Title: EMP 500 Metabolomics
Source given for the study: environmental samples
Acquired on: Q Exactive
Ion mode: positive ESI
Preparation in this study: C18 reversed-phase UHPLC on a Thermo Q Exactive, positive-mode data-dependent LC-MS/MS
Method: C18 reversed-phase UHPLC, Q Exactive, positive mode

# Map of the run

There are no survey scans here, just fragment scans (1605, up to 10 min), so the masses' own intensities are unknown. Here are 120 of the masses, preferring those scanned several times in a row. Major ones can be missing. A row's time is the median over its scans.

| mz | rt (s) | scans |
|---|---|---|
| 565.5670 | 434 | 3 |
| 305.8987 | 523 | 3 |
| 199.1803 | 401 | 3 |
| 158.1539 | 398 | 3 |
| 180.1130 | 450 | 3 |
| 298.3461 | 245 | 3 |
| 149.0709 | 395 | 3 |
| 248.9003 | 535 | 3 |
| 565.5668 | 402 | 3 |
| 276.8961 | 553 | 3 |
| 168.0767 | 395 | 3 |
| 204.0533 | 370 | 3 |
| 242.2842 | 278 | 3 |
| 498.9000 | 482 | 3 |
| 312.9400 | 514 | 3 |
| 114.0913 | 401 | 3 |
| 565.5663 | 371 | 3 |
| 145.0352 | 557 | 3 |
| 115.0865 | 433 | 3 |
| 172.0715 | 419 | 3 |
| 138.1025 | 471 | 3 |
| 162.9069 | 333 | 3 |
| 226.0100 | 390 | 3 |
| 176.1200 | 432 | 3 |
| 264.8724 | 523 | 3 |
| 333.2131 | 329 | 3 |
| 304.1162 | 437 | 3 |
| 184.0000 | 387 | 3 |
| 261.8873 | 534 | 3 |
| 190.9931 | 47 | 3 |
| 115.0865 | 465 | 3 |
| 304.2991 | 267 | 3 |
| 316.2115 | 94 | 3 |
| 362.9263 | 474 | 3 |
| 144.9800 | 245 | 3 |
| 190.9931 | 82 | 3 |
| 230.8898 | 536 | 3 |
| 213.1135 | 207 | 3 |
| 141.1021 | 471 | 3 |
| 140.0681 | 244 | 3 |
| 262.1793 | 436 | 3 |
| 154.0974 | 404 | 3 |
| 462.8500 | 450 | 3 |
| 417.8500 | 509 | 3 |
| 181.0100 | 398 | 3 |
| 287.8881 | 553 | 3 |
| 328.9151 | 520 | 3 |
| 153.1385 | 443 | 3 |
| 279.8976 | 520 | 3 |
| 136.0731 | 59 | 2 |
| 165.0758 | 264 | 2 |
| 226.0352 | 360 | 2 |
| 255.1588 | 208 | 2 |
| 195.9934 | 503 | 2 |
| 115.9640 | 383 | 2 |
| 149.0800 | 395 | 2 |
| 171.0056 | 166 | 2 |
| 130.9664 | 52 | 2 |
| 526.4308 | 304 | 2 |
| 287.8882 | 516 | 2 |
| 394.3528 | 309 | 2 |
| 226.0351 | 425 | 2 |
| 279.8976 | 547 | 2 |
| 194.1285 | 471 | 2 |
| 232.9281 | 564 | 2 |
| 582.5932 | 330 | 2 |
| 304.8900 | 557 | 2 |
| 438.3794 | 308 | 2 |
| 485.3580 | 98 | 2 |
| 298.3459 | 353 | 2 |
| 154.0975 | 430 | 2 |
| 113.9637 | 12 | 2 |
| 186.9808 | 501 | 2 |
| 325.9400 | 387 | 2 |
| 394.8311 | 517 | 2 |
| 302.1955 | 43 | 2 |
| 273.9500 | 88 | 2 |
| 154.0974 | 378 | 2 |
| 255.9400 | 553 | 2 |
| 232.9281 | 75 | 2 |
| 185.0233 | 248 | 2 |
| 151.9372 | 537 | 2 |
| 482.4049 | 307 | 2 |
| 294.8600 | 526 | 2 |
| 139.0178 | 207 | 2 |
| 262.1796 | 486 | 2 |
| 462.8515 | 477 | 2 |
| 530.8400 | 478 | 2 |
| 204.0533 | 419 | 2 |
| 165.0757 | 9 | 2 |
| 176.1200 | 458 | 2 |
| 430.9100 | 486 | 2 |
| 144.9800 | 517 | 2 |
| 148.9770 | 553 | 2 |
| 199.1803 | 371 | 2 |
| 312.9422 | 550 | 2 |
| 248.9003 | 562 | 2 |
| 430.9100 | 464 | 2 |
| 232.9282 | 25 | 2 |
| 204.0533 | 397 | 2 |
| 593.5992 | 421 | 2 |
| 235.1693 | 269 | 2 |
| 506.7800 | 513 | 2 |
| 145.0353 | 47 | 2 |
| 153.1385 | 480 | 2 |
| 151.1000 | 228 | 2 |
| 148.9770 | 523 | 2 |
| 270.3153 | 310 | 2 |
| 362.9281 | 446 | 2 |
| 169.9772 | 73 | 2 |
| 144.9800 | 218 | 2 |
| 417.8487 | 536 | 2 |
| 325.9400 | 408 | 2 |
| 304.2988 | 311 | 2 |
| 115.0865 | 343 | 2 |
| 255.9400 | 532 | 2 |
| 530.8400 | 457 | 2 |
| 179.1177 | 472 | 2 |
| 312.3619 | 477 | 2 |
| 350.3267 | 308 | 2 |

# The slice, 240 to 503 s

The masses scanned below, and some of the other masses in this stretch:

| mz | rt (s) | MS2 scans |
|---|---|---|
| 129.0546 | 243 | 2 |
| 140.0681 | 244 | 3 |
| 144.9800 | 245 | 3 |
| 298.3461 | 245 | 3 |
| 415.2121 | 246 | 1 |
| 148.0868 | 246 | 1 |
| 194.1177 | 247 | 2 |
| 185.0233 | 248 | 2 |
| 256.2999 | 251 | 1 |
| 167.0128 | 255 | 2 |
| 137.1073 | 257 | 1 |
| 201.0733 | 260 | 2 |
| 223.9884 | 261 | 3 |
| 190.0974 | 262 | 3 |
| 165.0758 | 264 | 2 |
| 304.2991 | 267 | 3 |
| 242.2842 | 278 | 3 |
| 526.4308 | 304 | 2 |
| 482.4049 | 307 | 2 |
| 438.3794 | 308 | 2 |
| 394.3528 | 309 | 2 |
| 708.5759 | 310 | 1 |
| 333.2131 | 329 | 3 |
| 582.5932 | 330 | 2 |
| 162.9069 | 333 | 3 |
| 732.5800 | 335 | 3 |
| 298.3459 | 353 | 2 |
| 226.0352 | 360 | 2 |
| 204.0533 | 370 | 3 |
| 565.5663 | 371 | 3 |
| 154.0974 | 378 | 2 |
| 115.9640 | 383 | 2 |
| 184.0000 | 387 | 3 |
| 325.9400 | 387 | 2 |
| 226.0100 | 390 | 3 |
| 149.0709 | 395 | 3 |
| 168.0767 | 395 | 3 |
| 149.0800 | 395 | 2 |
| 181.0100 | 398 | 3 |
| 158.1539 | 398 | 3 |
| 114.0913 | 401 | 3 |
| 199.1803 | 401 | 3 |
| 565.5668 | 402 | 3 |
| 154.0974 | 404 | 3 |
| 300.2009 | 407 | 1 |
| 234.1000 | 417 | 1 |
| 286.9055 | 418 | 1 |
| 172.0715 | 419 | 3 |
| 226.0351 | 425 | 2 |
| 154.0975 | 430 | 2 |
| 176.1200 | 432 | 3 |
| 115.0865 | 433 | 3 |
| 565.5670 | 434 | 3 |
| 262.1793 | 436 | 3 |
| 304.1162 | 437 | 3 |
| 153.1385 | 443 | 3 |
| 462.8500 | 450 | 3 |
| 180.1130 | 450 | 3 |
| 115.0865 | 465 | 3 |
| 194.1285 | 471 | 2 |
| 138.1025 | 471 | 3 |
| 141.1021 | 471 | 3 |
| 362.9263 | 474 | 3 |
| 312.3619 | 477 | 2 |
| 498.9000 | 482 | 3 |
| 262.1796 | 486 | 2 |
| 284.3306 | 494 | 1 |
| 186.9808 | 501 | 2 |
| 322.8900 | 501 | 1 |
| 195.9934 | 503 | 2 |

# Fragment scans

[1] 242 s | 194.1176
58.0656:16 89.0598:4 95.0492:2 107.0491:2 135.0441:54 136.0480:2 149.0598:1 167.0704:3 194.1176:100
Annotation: C11H16NO2+; most likely C11H16NO2 as [M]+. No structure assigned.
Peak formulas, by exact mass:
- 58.0656 C3H8N+
- 95.0492 C6H7O+
- 107.0491 C7H7O+
- 135.0441 C8H7O2+
- 194.1176 C11H16NO2+ (precursor)
Candidates for C11H16NO2 [M]+, with the chance of each:
- (4-carboxyphenyl)methyl-trimethylazanium, C[N+](C)(C)Cc1ccc(C(=O)O)cc1, p=57%
- (3-carboxyphenyl)methyl-trimethylazanium, C[N+](C)(C)Cc1cccc(C(=O)O)c1, p=6%
- something else, p=37%

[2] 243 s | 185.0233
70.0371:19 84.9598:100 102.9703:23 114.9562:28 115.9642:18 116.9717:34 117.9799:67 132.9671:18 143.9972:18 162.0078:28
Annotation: Likely inorganic or metal-containing ion.

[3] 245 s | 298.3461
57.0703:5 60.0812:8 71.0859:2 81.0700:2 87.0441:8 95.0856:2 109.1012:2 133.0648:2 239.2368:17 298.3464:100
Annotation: Best ion formula, uncertain: C20H44N+. This scan alone may not settle the call.

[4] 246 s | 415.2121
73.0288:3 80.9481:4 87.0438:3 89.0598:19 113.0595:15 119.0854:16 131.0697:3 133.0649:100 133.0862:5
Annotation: [M+H]+ of C24H30O6; a weak lead is Dimethyldibenzylidene sorbitol, Cc1ccc(C2OC3COC(c4ccc(C)c(C)c4)OC3C(C(O)CO)O2)cc1C or something close to it.
Peak formulas, by exact mass:
- 113.0595 C6H9O2+
- 119.0854 C9H11+
- 133.0649 C9H9O+
Candidates for C24H30O6 [M+H]+, with the chance of each:
- Dimethyldibenzylidene sorbitol, Cc1ccc(C2OC3COC(c4ccc(C)c(C)c4)OC3C(C(O)CO)O2)cc1C, p=32%
- CCc1ccc(C2OC3COC(c4ccc(CC)cc4)OC3C(C(O)CO)O2)cc1, p=8%
- Cc1ccc(C2OC3COC(c4ccc(C)cc4C)OC3C(C(O)CO)O2)c(C)c1, p=6%
- Cc1cc(C)cc(C2OC3COC(c4cc(C)cc(C)c4)OC3C(C(O)CO)O2)c1, p=5%
- Cc1ccc(C2OCC(C(O)C(O)C3COC(c4ccc(C)c(C)c4)O3)O2)cc1C, p=4%
- something else, p=45%

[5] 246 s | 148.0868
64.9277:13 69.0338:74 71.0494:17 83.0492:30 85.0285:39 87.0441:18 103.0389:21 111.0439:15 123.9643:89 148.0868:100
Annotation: Best ion formula, uncertain: C8H10N3+. The call may need more than this one scan. Some main peaks are unassigned, so the spectrum may be mixed.

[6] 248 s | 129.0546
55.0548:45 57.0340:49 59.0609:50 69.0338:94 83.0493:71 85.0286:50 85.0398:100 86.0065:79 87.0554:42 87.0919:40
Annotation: Losses from the precursor: CH2O2 to 83.0493, C2H4O2 to 69.0338, C2H2O3 to 55.0548. By mass alone: 87.0554 C3H7N2O+, 85.0398 C3H5N2O+, 85.0286 C4H5O2+, 69.0338 C4H5O+, 59.0609 C2H7N2+, 57.0340 C3H5O+, 55.0548 C4H7+.

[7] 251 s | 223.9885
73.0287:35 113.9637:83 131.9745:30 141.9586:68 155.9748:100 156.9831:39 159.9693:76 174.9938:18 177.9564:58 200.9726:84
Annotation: Likely inorganic or metal-containing ion.

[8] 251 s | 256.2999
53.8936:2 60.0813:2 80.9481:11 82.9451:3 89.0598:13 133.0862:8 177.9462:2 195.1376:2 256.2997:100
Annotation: By mass alone: 60.0813 C3H10N+.

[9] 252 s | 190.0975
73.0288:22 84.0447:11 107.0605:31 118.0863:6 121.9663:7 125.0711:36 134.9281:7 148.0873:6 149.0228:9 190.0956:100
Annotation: Losses from the precursor: C2H2O to 148.0873. By mass alone: 107.0605 C6H7N2+, 84.0447 C4H6NO+. Often a marker: 84.0447 (glutamate or glutamine fragment); isomers are possible.

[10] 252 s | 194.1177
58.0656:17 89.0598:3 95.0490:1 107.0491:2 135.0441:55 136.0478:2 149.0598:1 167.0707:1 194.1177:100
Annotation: C11H16NO2+; most likely C11H16NO2 as [M]+. No structure assigned.
Peak formulas, by exact mass:
- 58.0656 C3H8N+
- 107.0491 C7H7O+
- 135.0441 C8H7O2+
- 194.1177 C11H16NO2+ (precursor)
Candidates for C11H16NO2 [M]+, with the chance of each:
- (4-carboxyphenyl)methyl-trimethylazanium, C[N+](C)(C)Cc1ccc(C(=O)O)cc1, p=57%
- (3-carboxyphenyl)methyl-trimethylazanium, C[N+](C)(C)Cc1cccc(C(=O)O)c1, p=6%
- something else, p=37%

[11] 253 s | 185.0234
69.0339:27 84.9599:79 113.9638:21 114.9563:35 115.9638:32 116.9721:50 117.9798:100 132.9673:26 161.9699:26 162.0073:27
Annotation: Likely inorganic or metal-containing ion.

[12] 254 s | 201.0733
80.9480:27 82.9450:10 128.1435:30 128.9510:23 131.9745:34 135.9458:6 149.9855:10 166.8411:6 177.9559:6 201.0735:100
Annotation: Likely inorganic or metal-containing ion.

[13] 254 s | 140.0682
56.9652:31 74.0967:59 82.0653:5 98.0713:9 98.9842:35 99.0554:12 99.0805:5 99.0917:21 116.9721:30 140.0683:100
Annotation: By mass alone: 99.0554 C4H7N2O+.

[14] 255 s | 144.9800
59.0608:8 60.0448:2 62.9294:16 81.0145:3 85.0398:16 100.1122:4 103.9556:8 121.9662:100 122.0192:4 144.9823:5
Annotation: Not annotated.

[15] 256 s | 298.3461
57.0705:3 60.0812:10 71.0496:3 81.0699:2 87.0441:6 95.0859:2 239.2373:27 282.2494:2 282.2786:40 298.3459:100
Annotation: By mass alone: 95.0859 C7H11+, 87.0441 C4H7O2+, 81.0699 C6H9+, 71.0496 C4H7O+, 60.0812 C3H10N+, 57.0705 C4H9+.

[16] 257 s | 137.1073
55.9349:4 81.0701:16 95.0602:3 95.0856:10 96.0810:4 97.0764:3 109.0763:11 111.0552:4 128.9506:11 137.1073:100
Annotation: C8H13N2+; most likely C8H12N2 as [M+H]+. No structure assigned.
Peak formulas, by exact mass:
- 81.0701 C6H9+
- 95.0602 C5H7N2+
- 95.0856 C7H11+
- 96.0810 C6H10N+
- 97.0764 C5H9N2+
- 109.0763 C6H9N2+
- 137.1073 C8H13N2+ (precursor)
Candidates for C8H12N2 [M+H]+, with the chance of each:
- 2-ethyl-3,5-dimethylpyrazine, CCc1ncc(C)nc1C, p=22%
- 2,3,5,6-Tetramethylpyrazine, Cc1nc(C)c(C)nc1C, p=6%
- something else, p=72%

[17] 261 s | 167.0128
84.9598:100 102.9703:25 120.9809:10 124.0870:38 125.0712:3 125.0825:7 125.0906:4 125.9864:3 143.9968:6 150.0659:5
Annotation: Reads as calcium adduct ion (CaC5H7N2O2+).

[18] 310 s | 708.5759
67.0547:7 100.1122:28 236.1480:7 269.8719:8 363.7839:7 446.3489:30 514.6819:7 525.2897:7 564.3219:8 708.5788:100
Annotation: Best ion formula, uncertain: C42H78NO7+.
Peak formulas, by exact mass:
- 67.0547 C5H7+
- 100.1122 C6H14N+
- 236.1480 C10H22NO5+
- 446.3489 C24H48NO6+
- 708.5788 C42H78NO7+ (precursor)

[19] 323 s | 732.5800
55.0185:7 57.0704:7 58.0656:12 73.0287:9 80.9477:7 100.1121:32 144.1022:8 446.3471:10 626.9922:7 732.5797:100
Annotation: By mass alone: 144.1022 C7H14NO2+, 100.1121 C6H14N+, 73.0287 C3H5O2+, 58.0656 C3H8N+, 57.0704 C4H9+, 55.0185 C3H3O+.

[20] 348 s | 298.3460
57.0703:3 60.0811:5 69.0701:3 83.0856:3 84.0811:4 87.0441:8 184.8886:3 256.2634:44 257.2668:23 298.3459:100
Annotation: Best ion formula, uncertain: C20H44N+.

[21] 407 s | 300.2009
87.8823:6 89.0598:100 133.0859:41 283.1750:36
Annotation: Likely Hexaethylene glycol, OCCOCCOCCOCCOCCOCCO or a close isomer (C12H26O7, [M+NH4]+). Likely class: Organooxygen compounds.
Peak formulas, by exact mass:
- 89.0598 C4H9O2+
- 133.0859 C6H13O3+
- 283.1750 C12H27O7+
Candidates for C12H26O7 [M+NH4]+, with the chance of each:
- Hexaethylene glycol, OCCOCCOCCOCCOCCOCCO, p=47%
- something else, p=53%

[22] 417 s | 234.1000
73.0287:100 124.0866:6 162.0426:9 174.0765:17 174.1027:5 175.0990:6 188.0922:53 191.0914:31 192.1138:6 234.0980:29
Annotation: Best ion formula, uncertain: C9H16NO6+.
Peak formulas, by exact mass:
- 73.0287 C3H5O2+
- 174.0765 C7H12NO4+
- 188.0922 C8H14NO4+
- 191.0914 C8H15O5+
- 234.0980 C9H16NO6+ (precursor)

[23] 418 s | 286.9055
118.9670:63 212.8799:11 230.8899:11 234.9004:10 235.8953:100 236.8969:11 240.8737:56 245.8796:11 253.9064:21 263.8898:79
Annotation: Likely inorganic or metal-containing ion.

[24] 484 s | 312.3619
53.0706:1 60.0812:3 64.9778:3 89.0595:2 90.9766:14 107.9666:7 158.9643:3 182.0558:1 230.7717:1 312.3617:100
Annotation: By mass alone: 89.0595 C4H9O2+, 60.0812 C3H10N+.

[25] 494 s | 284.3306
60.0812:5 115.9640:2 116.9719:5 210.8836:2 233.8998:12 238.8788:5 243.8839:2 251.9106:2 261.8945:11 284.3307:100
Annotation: Best ion formula, uncertain: C19H42N+.

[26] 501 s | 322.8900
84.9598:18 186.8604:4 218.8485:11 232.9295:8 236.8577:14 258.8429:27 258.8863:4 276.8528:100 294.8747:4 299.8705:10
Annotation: Likely inorganic or metal-containing ion.

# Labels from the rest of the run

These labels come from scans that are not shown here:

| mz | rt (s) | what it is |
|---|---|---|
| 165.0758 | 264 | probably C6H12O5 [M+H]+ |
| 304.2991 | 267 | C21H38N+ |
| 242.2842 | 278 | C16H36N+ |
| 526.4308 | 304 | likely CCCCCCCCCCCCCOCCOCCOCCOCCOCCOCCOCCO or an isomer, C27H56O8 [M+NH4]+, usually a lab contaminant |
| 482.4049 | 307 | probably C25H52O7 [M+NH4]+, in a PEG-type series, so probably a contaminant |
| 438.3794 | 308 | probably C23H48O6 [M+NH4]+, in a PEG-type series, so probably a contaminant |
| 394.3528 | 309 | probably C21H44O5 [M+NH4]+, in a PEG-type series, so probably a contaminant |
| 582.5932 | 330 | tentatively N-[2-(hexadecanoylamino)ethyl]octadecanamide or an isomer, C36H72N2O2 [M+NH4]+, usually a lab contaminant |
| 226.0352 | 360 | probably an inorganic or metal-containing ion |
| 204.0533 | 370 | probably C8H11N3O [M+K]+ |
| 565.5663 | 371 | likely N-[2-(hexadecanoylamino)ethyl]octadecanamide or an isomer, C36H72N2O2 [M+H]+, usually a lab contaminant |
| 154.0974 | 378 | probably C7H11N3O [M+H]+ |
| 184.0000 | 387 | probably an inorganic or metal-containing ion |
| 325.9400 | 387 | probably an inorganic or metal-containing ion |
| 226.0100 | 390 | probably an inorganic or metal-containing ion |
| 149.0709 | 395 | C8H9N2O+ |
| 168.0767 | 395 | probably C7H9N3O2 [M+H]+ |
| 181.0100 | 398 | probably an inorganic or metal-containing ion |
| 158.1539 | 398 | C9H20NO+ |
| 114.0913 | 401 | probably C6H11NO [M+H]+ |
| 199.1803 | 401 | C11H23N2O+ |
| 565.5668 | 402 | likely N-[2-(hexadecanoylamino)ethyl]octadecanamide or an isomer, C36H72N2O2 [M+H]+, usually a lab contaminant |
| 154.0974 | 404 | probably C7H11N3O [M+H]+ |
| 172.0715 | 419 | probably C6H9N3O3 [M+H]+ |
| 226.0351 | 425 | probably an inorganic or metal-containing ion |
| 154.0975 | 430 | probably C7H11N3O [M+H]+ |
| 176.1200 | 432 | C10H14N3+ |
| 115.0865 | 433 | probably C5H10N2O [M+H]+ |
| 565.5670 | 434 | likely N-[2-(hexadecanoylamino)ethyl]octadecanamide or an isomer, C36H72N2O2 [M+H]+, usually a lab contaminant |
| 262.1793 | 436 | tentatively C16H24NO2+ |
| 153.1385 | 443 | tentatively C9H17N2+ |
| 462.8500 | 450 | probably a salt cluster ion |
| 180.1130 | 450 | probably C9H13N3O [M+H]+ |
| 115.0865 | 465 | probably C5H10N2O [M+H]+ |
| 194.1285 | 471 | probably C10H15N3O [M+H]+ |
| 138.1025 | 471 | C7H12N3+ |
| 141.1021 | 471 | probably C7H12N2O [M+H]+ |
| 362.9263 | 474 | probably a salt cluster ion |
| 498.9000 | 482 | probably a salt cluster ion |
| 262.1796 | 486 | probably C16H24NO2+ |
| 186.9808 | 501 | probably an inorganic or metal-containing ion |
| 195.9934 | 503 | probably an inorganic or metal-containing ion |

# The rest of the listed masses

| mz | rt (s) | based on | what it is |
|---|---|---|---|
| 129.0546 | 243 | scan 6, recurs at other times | not assigned (perhaps background, or a peak's tail) |
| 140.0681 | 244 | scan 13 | not assigned |
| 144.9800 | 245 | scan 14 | not assigned |
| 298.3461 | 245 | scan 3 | tentatively C20H44N+ |
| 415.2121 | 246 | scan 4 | tentatively Dimethyldibenzylidene sorbitol or an isomer, C24H30O6 [M+H]+ |
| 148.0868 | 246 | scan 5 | tentatively C8H10N3+ (the spectrum may be mixed) |
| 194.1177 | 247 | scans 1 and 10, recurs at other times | probably C11H16NO2 [M]+ (perhaps background, or a peak's tail) |
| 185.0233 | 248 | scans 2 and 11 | probably an inorganic or metal-containing ion |
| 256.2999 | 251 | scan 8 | not assigned |
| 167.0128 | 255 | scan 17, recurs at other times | probably a calcium adduct ion (perhaps background, or a peak's tail) |
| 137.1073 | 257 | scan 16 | probably C8H12N2 [M+H]+ |
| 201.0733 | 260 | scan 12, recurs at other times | probably an inorganic or metal-containing ion (perhaps background, or a peak's tail) |
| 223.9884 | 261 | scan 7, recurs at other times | probably an inorganic or metal-containing ion (perhaps background, or a peak's tail) |
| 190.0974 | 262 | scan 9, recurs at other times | not assigned (perhaps background, or a peak's tail) |
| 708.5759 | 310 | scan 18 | tentatively C42H78NO7+ |
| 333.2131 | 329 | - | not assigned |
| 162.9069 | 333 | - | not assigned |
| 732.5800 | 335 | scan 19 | not assigned |
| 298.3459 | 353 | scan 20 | tentatively C20H44N+ |
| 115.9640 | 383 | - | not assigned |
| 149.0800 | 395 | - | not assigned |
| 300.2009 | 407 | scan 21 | likely Hexaethylene glycol or an isomer, C12H26O7 [M+NH4]+, usually a lab contaminant |
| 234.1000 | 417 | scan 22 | tentatively C9H16NO6+ |
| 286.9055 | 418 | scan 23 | probably an inorganic or metal-containing ion |
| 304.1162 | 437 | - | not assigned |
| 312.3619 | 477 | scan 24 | not assigned |
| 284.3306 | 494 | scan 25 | tentatively C19H42N+ |
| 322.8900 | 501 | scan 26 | probably an inorganic or metal-containing ion |